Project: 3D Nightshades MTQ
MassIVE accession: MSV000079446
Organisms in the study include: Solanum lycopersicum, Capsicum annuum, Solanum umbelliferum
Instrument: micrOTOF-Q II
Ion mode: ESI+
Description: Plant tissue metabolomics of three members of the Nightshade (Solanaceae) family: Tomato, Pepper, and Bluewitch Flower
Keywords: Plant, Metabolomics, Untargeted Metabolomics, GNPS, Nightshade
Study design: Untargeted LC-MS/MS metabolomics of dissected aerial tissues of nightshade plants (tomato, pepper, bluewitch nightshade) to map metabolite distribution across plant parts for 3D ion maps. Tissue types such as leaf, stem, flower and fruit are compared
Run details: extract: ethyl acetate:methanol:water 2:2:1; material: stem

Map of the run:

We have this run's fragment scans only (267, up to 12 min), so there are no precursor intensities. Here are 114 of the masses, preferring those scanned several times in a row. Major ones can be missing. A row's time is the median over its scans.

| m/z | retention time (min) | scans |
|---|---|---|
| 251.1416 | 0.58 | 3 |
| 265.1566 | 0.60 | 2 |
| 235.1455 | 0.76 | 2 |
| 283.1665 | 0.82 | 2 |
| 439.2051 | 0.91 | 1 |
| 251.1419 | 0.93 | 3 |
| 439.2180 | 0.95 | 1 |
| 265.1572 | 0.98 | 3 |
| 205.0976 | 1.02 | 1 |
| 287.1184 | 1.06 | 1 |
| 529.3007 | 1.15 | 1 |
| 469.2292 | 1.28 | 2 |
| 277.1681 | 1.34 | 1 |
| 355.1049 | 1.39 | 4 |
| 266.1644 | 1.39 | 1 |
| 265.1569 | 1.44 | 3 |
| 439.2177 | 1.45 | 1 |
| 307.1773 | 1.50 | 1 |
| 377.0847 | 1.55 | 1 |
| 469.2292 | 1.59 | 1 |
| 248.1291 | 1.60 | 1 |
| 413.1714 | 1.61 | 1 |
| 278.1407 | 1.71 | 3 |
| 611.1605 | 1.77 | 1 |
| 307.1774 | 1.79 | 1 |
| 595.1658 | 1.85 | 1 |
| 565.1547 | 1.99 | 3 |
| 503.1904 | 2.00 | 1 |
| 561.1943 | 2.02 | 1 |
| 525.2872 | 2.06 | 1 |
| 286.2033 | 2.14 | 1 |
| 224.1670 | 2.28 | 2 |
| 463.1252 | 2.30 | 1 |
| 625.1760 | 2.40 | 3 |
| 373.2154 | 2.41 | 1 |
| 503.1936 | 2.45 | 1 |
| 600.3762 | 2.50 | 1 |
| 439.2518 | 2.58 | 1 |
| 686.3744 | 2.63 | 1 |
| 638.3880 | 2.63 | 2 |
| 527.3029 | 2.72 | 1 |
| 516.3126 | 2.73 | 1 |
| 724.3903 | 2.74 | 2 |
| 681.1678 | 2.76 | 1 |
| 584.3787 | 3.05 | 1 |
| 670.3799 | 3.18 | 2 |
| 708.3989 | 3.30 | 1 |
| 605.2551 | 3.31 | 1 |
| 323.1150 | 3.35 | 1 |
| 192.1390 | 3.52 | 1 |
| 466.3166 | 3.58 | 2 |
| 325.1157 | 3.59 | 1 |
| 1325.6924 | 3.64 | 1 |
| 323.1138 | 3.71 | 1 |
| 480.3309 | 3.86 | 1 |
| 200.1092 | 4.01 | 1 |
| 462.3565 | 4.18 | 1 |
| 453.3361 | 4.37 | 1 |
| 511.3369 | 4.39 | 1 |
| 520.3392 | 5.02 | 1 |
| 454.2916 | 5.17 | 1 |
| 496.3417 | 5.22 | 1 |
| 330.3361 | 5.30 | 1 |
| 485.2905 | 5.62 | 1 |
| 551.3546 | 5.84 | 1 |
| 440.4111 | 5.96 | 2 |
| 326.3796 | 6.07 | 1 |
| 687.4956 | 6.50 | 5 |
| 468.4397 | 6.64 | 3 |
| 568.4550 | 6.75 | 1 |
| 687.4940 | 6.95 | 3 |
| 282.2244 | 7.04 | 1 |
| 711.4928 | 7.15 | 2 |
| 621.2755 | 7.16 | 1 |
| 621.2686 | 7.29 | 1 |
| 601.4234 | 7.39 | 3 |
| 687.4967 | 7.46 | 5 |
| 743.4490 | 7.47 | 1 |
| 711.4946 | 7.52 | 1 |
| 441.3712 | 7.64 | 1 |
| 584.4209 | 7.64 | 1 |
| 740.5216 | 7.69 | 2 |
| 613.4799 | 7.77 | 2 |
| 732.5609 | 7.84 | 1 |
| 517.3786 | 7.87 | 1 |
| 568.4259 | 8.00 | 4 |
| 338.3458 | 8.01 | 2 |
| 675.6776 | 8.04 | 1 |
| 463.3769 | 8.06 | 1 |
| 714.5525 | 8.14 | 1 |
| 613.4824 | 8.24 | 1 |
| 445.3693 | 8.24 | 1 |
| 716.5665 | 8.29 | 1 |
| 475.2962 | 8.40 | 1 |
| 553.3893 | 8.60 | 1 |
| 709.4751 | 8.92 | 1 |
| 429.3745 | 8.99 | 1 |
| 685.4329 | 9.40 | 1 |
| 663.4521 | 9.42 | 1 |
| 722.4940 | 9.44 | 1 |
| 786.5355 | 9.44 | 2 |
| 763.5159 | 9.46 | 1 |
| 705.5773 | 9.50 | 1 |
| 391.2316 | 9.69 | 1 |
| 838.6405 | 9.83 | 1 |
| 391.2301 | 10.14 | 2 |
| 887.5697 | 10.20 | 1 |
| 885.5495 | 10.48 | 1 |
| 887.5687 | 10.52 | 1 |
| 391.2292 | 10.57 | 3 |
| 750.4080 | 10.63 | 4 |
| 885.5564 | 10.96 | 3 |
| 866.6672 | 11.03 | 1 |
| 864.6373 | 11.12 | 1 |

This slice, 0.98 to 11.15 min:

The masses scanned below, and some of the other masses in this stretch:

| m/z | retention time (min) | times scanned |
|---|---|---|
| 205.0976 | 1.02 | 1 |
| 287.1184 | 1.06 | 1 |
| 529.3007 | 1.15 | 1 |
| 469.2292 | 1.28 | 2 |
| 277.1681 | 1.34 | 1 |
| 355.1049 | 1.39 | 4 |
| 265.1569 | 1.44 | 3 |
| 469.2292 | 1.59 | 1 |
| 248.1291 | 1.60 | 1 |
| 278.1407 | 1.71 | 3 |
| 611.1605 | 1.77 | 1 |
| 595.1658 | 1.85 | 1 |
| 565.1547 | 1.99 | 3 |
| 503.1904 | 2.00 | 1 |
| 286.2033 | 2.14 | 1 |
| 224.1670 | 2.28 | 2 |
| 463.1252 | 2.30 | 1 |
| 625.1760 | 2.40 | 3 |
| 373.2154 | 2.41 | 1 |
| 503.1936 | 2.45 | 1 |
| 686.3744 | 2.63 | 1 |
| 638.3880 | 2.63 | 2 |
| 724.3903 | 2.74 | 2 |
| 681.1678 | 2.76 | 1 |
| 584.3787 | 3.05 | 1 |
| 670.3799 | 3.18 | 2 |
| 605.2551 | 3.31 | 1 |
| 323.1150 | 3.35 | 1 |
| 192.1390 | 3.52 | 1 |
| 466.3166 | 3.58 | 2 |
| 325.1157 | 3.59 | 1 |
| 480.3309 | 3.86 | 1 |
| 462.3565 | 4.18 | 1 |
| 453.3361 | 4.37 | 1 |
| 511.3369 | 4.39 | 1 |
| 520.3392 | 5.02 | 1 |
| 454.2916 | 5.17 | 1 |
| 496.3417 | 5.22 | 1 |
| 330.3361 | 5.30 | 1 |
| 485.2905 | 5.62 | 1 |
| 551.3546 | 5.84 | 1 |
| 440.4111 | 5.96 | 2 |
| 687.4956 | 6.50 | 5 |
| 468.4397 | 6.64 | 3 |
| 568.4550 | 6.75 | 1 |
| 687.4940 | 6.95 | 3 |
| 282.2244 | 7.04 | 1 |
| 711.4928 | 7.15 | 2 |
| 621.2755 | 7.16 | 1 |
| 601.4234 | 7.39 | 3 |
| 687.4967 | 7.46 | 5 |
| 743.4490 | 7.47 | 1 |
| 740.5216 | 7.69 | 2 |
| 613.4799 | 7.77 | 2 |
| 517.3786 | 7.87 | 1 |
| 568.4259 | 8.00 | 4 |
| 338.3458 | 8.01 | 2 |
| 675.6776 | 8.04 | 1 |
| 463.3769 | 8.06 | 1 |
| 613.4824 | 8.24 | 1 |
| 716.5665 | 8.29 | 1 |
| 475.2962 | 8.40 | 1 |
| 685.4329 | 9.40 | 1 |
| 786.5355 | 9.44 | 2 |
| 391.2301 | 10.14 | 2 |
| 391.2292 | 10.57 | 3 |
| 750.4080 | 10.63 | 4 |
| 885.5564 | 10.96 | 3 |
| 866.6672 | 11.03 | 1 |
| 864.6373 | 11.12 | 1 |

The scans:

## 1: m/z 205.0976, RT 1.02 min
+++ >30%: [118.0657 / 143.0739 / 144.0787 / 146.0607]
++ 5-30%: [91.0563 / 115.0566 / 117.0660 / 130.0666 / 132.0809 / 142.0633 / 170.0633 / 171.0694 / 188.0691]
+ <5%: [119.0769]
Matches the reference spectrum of Tryptophan. Formula C11H12N2O2, ion [M+H]+, structure OC(=O)C(N)Cc1c[nH]c2ccccc12.
Annotated peaks:
- 188.0691 C11H10NO2+ loss of NH3
- 146.0607 C9H8NO+ loss of C2H5NO
- 132.0809 C9H10N+ loss of C2H3NO2
- 130.0666 C9H8N+ indolylmethyl (quinolinium)
- 118.0657 C8H8N+ loss of C3H5NO2
- 117.0660 C4H9N2O2+ loss of C7H4
- 91.0563 C7H7+

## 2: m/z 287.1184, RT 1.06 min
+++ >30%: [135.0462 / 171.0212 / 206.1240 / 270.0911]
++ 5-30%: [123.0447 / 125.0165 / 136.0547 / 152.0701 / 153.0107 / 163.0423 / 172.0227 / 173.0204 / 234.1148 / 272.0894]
Losses from the precursor: NH3 to 270.0911. Ranked ion formulas (unconfirmed): C11H19N4O3S+ 0.60. If right, neutral C11H18N4O3S, [M+H]+. If C11H19N4O3S+: assigned ions: 270.0911 C11H16N3O3S+, 171.0212 C6H7N2O2S+, 163.0423 C6H11O3S+, 153.0107 C6H5N2OS+, 152.0701 C8H10NO2+, 136.0547 C3H10N3OS+, 125.0165 C5H5N2S+, 123.0447 C7H7O2+.

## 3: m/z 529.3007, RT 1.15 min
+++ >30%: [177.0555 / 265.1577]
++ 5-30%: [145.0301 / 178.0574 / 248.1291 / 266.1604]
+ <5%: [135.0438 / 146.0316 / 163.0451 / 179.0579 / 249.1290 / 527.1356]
The ion is C28H41N4O6+. Class: Cinnamic acids and derivatives.
Annotated peaks:
- 248.1291 C14H18NO3+
- 177.0555 C10H9O3+
- 145.0301 C9H5O2+

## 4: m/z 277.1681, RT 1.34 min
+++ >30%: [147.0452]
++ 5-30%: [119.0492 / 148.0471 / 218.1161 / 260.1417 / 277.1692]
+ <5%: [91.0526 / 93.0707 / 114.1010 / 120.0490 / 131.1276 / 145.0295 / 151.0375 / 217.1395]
Neutral formula C14H20N4O2 ([M+H]+); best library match Coumaroyl agmatine, SMILES NC(N)=NCCCCNC(=O)C=Cc1ccc(O)cc1.
Annotated peaks:
- 277.1692 C14H21N4O2+ precursor
- 260.1417 C14H18N3O2+ loss of NH3
- 147.0452 C9H7O2+ coumaroyl acylium
- 119.0492 C8H7O+

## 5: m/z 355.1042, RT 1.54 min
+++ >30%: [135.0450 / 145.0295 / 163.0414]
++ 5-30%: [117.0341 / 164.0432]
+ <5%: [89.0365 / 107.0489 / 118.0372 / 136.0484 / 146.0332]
Level 2: Chlorogenic Acid | C16H18O9 | [M+H]+ | OC1(C(=O)O)CC(O)C(O)C(OC(=O)C=Cc2ccc(O)c(O)c2)C1 The isomer Cryptochlorogenic acid (O=C(C=Cc1ccc(O)c(O)c1)OC1C(O)CC(O)(C(=O)O)CC1O) fits about as well.
Annotated peaks:
- 163.0414 C9H7O3+
- 145.0295 C9H5O2+
- 135.0450 C8H7O2+
- 117.0341 C8H5O+
- 107.0489 C7H7O+

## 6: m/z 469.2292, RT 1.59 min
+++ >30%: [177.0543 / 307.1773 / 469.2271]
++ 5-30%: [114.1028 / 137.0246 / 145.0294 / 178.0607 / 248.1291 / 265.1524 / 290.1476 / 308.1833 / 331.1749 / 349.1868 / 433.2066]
Ion C21H33N4O8+, likely [M+H]+ of C21H32N4O8; structure open.
Annotated peaks:
- 469.2271 C21H33N4O8+ precursor
- 433.2066 C21H29N4O6+ loss of 2 H2O
- 307.1773 C15H23N4O3+
- 265.1524 C9H21N4O5+
- 248.1291 C14H18NO3+
- 178.0607 C8H8N3O2+
- 177.0543 C10H9O3+
- 145.0294 C9H5O2+
- 137.0246 C7H5O3+
- 114.1028 C5H12N3+

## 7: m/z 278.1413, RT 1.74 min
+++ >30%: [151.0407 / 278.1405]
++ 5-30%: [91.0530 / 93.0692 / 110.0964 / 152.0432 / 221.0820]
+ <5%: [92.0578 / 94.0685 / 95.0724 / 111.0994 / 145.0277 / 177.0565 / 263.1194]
[M+H]+, C15H19NO4, COc1cc(C(=O)OC2CC3CCC(C2)N3)ccc1O, Convolidine [level 2].
Annotated peaks:
- 278.1405 C15H20NO4+ precursor
- 151.0407 C8H7O3+
- 110.0964 C7H12N+
- 93.0692 C7H9+
- 91.0530 C7H7+

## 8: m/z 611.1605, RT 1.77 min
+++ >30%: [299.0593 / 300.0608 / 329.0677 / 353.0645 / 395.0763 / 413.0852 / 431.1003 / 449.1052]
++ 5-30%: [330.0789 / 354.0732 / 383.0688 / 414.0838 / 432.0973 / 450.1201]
The ion is C27H31O16+.
Annotated peaks:
- 449.1052 C21H21O11+
- 431.1003 C21H19O10+
- 413.0852 C21H17O9+
- 353.0645 C19H13O7+
- 329.0677 C17H13O7+

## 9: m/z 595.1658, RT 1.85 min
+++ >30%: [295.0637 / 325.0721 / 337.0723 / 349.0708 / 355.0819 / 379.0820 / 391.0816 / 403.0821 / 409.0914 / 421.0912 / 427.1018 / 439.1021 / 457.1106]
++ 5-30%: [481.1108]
Level 2: Vicenin 2 | C27H30O15 | [M+H]+ | O=c1cc(-c2ccc(O)cc2)oc2c(C3OC(CO)C(O)C(O)C3O)c(O)c(C3OC(CO)C(O)C(O)C3O)c(O)c12 Alternative with the same formula: 5,7-dihydroxy-3-(4-hydroxyphenyl)-6,8-bis[3,4,5-trihydroxy-6-(hydroxymethyl)oxan-2-yl]chromen-4-one (O=c1c(-c2ccc(O)cc2)coc2c(C3OC(CO)C(O)C(O)C3O)c(O)c(C3OC(CO)C(O)C(O)C3O)c(O)c12).
Annotated peaks:
- 481.1108 C25H21O10+
- 457.1106 C23H21O10+
- 427.1018 C22H19O9+
- 355.0819 C19H15O7+
- 337.0723 C19H13O6+
- 325.0721 C18H13O6+

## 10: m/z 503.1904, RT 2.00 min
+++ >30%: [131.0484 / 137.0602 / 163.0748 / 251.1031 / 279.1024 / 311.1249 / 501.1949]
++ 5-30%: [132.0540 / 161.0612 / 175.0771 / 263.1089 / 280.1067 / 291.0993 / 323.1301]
The ion is C26H31O10+.
Annotated peaks:
- 323.1301 C20H19O4+
- 291.0993 C19H15O3+
- 279.1024 C18H15O3+
- 263.1089 C18H15O2+
- 175.0771 C11H11O2+
- 163.0748 C10H11O2+
- 161.0612 C10H9O2+
- 137.0602 C8H9O2+
- 131.0484 C9H7O+

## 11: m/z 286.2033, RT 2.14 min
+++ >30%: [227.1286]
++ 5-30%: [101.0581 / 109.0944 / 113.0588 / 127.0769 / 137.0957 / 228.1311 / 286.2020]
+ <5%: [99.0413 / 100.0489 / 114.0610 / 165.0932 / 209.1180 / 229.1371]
The ion is C15H28NO4+.
Annotated peaks:
- 286.2020 C15H28NO4+ precursor
- 227.1286 C12H19O4+ loss of C3H9N
- 137.0957 C9H13O+
- 127.0769 C7H11O2+
- 113.0588 C6H9O2+

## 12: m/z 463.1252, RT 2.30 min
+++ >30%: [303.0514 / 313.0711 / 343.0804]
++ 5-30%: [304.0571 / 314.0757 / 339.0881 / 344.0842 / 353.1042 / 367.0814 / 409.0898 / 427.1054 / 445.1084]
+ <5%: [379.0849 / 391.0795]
The ion is C22H23O11+.
Annotated peaks:
- 427.1054 C22H19O9+ loss of 2 H2O
- 409.0898 C22H17O8+ loss of 3 H2O
- 391.0795 C22H15O7+
- 379.0849 C21H15O7+
- 367.0814 C20H15O7+
- 353.1042 C20H17O6+
- 343.0804 C18H15O7+
- 339.0881 C19H15O6+
- 313.0711 C17H13O6+
- 303.0514 C15H11O7+

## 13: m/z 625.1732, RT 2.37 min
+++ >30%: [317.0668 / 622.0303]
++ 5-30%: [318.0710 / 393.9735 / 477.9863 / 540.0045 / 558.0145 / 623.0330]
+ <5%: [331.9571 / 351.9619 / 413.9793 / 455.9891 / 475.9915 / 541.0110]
The ion is C28H33O16+. Some main peaks are unassigned, so the spectrum may be mixed.

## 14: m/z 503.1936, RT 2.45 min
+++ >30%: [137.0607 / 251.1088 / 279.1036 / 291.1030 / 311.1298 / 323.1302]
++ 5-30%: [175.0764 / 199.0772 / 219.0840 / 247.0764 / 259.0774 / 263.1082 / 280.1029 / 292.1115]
Putatively Dehydrodiconiferyl alcohol 4-O-beta-D-glucopyranoside (C26H32O11, [M+H-H2O]+): COc1cc(C2Oc3c(OC)cc(C=CCO)cc3C2CO)ccc1OC1OC(CO)C(O)C(O)C1O Regioisomers cannot be ruled out by MS2.
Annotated peaks:
- 323.1302 C20H19O4+
- 311.1298 C19H19O4+
- 291.1030 C19H15O3+
- 279.1036 C18H15O3+
- 263.1082 C18H15O2+
- 259.0774 C18H11O2+
- 251.1088 C17H15O2+
- 247.0764 C17H11O2+
- 199.0772 C13H11O2+
- 175.0764 C11H11O2+
- 137.0607 C8H9O2+

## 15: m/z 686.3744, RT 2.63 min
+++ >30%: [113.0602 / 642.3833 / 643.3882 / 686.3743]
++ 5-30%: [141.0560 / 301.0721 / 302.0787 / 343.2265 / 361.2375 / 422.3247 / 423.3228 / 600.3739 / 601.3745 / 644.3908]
Losses from the precursor: CO2 to 642.3833, C3H2O3 to 600.3739.

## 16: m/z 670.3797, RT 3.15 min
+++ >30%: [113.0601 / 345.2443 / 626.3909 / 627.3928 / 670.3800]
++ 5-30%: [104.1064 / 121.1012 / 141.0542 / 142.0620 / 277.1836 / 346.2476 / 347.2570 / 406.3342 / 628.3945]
Losses from the precursor: CO2 to 626.3909. By mass alone: 104.1064 C5H14NO+.

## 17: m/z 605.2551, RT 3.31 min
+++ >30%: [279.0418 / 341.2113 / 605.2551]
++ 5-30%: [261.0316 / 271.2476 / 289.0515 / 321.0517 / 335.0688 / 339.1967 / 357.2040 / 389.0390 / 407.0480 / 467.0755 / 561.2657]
Best ion formula, uncertain: C29H42NaO12+. A better scan would help confirm this.
Annotated peaks:
- 605.2551 C29H42NaO12+ precursor
- 561.2657 C28H42NaO10+ loss of CO2

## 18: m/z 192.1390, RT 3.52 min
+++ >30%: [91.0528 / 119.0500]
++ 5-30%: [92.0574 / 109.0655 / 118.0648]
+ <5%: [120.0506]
The ion is C12H18NO+. Class: Benzene and substituted derivatives.
Annotated peaks:
- 119.0500 C8H7O+ loss of C4H11N
- 118.0648 C8H8N+ loss of C4H10O
- 109.0655 C7H9O+ loss of C5H9N
- 91.0528 C7H7+

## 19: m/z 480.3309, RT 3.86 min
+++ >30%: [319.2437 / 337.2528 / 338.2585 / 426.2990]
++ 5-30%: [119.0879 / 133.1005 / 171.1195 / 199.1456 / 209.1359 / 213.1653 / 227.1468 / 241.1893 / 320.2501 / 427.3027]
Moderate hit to Ala-CA, CC(NC(=O)CCC(C)C1CCC2C3C(O)CC4CC(O)CCC4(C)C3CC(O)C12C)C(=O)O; C27H45NO6 as [M+H]+. The formula is firmer than the structure.
Annotated peaks:
- 337.2528 C24H33O+
- 319.2437 C24H31+
- 213.1653 C16H21+
- 171.1195 C13H15+
- 133.1005 C10H13+

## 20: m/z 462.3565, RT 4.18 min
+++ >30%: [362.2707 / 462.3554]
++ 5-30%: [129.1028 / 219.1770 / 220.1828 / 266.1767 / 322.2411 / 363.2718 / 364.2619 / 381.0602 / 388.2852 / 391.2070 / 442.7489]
Ion C28H48NO4+, likely [M+H]+ of C28H47NO4; structure open.
Annotated peaks:
- 462.3554 C28H48NO4+ precursor
- 388.2852 C24H38NO3+ loss of C4H10O
- 362.2707 C22H36NO3+
- 322.2411 C19H32NO3+
- 266.1767 C15H24NO3+
- 219.1770 C15H23O+
Possible structures for C28H47NO4 [M+H]+ (probability):
- CC(C)(C)c1cc(CCC(=O)OCCN2C(C)(C)CC(O)CC2(C)C)cc(C(C)(C)C)c1O (in silico) (21%)
- CC(C)(C)c1cc(CCC(=O)OC2CC(C)(C)N(CCO)C(C)(C)C2)cc(C(C)(C)C)c1O (4%)
- CCCCc1cc(CCC(=O)OCCN2C(C)(C)CC(O)CC2(C)C)cc(CCCC)c1O (4%)
- other (71%)

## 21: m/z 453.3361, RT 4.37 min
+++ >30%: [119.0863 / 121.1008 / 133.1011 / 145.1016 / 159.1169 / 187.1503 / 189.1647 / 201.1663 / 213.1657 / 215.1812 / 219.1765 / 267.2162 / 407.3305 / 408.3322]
The ion is C30H45O3+.
Annotated peaks:
- 407.3305 C29H43O+ loss of CH2O2
- 219.1765 C15H23O+
- 215.1812 C16H23+
- 213.1657 C16H21+
- 201.1663 C15H21+
- 189.1647 C14H21+
- 187.1503 C14H19+
- 159.1169 C12H15+
- 145.1016 C11H13+
- 133.1011 C10H13+
- 121.1008 C9H13+
- 119.0863 C9H11+

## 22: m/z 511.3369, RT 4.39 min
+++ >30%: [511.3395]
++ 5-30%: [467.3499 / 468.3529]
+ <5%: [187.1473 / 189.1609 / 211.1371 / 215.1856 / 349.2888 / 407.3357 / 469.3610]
Best ion formula, uncertain: C30H48NaO5+.
Annotated peaks:
- 511.3395 C30H48NaO5+ precursor
- 467.3499 C29H48NaO3+ loss of CO2
- 407.3357 C29H43O+
Possible structures for C30H48O5 [M+Na]+ (probability):
- Asiatic Acid, CC1CCC2(C(=O)O)CCC3(C)C(=CCC4C5(C)CC(O)C(O)C(C)(CO)C5CCC43C)C2C1C (48%)
- other (52%)

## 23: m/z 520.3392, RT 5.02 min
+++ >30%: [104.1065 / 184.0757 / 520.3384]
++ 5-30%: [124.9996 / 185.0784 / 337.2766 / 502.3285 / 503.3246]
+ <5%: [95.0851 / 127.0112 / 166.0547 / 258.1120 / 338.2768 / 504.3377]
Lipid: LPC 18:2 (C26H50NO7P, [M+H]+).
Annotated peaks:
- 520.3384 C26H51NO7P+ precursor
- 502.3285 C26H49NO6P+ loss of H2O
- 337.2766 C21H37O3+
- 124.9996 C2H6O4P+
- 104.1065 C5H14NO+

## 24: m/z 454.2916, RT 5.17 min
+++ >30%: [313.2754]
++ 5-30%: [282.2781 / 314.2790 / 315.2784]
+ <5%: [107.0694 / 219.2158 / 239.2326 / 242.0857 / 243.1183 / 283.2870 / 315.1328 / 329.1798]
Fragments are those of a lysophosphatidylethanolamine. Mass fits LPE 16:0, C21H44NO7P, as [M+H]+.
Annotated peaks:
- 313.2754 C19H37O3+
- 282.2781 C18H36NO+

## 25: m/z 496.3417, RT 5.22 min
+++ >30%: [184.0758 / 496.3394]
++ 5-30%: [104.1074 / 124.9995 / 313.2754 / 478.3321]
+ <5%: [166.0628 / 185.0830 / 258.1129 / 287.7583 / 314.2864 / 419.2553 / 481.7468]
Lipid: LPC 16:0 (C24H50NO7P, [M+H]+). The spectrum gives chain length, not branching or attachment site.
Annotated peaks:
- 496.3394 C24H51NO7P+ precursor
- 478.3321 C24H49NO6P+ loss of H2O
- 313.2754 C19H37O3+
- 185.0830 C9H13O4+
- 124.9995 C2H6O4P+
- 104.1074 C5H14NO+

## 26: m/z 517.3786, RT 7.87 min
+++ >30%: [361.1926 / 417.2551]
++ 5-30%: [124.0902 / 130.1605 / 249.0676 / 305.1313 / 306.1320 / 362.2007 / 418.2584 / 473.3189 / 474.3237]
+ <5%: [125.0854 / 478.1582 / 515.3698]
By mass alone: 130.1605 C8H20N+. Ranked ion formulas (unconfirmed): C34H49N2O2+ 0.15.

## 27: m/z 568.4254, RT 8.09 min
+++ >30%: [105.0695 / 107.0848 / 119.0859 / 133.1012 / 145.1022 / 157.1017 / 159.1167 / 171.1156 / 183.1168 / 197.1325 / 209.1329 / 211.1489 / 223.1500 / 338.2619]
Ranked ion formulas (unconfirmed): C32H58NO7+ 0.28.

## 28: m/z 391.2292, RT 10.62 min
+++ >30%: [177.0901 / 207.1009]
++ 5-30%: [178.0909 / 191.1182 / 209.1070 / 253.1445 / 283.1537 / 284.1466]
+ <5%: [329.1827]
[M+H]+ of C15H30N6O6, probably Hexa(methoxymethyl)melamine, COCN(COC)c1nc(N(COC)COC)nc(N(COC)COC)n1.
Annotated peaks:
- 329.1827 C14H25N4O5+ loss of CH6N2O
- 191.1182 C11H15N2O+
Possible structures for C15H30N6O6 [M+H]+ (probability):
- Hexa(methoxymethyl)melamine, COCN(COC)c1nc(N(COC)COC)nc(N(COC)COC)n1 (90%)
- other (10%)

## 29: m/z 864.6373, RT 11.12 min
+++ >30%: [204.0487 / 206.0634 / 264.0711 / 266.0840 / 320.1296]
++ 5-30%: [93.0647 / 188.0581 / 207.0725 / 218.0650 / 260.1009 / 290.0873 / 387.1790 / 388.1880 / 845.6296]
Unassigned.

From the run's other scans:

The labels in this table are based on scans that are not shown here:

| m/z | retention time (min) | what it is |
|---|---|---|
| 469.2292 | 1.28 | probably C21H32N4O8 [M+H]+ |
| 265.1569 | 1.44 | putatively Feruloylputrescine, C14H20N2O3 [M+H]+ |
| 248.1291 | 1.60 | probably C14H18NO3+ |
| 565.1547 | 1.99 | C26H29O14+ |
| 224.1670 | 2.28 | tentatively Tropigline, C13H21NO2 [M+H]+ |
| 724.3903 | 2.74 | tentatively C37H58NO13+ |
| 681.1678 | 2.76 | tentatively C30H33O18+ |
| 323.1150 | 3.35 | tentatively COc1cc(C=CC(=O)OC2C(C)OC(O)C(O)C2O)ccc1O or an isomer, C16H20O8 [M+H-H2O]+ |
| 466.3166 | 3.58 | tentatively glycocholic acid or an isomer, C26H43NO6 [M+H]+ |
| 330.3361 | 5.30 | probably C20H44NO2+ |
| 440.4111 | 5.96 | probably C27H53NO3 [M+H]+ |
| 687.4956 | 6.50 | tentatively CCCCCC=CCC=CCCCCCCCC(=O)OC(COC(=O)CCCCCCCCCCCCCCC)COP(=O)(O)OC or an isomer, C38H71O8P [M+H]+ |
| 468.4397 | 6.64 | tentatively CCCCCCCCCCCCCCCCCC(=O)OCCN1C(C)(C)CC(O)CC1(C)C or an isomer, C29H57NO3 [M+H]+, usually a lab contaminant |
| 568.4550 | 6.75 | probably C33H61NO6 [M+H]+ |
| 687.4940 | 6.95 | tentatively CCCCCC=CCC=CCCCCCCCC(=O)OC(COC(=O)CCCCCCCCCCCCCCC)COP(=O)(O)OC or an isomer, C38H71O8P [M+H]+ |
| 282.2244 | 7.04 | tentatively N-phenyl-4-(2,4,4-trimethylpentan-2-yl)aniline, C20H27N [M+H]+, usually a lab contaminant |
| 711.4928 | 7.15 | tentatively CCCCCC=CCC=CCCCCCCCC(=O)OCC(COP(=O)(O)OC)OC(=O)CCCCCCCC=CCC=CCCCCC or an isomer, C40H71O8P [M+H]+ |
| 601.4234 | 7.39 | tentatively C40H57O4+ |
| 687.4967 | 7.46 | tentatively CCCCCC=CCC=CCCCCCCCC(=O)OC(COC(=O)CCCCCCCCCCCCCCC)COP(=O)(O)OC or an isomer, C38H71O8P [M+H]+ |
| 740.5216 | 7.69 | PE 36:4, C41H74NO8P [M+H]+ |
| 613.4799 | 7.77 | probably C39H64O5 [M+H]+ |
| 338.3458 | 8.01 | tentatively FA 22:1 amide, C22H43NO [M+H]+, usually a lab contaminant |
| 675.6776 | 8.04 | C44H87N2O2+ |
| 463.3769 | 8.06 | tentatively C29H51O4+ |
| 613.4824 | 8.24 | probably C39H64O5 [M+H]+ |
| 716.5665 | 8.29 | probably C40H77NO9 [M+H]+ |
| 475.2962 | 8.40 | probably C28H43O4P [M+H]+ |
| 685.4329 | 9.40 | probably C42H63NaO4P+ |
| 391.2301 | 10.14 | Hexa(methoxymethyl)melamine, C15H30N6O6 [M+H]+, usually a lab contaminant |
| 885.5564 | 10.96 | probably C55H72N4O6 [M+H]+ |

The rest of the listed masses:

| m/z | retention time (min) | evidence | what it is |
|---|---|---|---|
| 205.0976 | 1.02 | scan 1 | putatively Tryptophan, C11H12N2O2 [M+H]+ |
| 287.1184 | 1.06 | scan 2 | unlabelled |
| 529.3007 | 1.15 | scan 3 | C28H41N4O6+ |
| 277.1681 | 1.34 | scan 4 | putatively Coumaroyl agmatine, C14H20N4O2 [M+H]+ |
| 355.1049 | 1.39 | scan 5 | putatively Chlorogenic Acid or an isomer, C16H18O9 [M+H]+ |
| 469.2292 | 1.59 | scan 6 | probably C21H32N4O8 [M+H]+ |
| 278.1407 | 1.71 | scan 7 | putatively Convolidine, C15H19NO4 [M+H]+ |
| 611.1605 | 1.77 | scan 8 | C27H31O16+ |
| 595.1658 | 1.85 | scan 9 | putatively Vicenin 2 or an isomer, C27H30O15 [M+H]+ |
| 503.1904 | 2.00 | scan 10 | C26H31O10+ |
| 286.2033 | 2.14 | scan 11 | C15H28NO4+ |
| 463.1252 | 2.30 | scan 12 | C22H23O11+ |
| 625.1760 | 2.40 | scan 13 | probably C28H33O16+ (the spectrum may be mixed) |
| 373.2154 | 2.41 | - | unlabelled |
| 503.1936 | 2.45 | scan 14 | putatively Dehydrodiconiferyl alcohol 4-O-beta-D-glucopyranoside or an isomer, C26H32O11 [M+H-H2O]+ |
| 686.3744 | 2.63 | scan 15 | unlabelled |
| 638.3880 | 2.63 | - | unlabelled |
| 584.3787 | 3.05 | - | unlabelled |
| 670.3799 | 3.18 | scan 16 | unlabelled |
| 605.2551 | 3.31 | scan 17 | tentatively C29H42NaO12+ |
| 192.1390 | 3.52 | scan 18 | C12H18NO+ |
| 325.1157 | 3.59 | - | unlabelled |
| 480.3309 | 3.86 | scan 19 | tentatively Ala-CA or an isomer, C27H45NO6 [M+H]+ |
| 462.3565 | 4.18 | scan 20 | probably C28H47NO4 [M+H]+ |
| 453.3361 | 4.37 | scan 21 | C30H45O3+ |
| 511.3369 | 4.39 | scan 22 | tentatively C30H48NaO5+ |
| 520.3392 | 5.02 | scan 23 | LPC 18:2, C26H50NO7P [M+H]+ |
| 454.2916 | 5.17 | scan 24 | LPE 16:0, C21H44NO7P [M+H]+ |
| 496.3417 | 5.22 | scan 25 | LPC 16:0, C24H50NO7P [M+H]+ |
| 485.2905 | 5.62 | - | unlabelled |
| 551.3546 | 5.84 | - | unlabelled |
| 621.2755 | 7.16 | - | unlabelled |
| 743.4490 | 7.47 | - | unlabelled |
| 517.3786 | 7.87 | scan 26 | unlabelled |
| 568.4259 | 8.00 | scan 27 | unlabelled |
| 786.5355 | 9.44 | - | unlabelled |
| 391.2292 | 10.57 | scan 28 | likely Hexa(methoxymethyl)melamine, C15H30N6O6 [M+H]+, usually a lab contaminant |
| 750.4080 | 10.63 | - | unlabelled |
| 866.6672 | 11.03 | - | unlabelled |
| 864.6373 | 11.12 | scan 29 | unlabelled |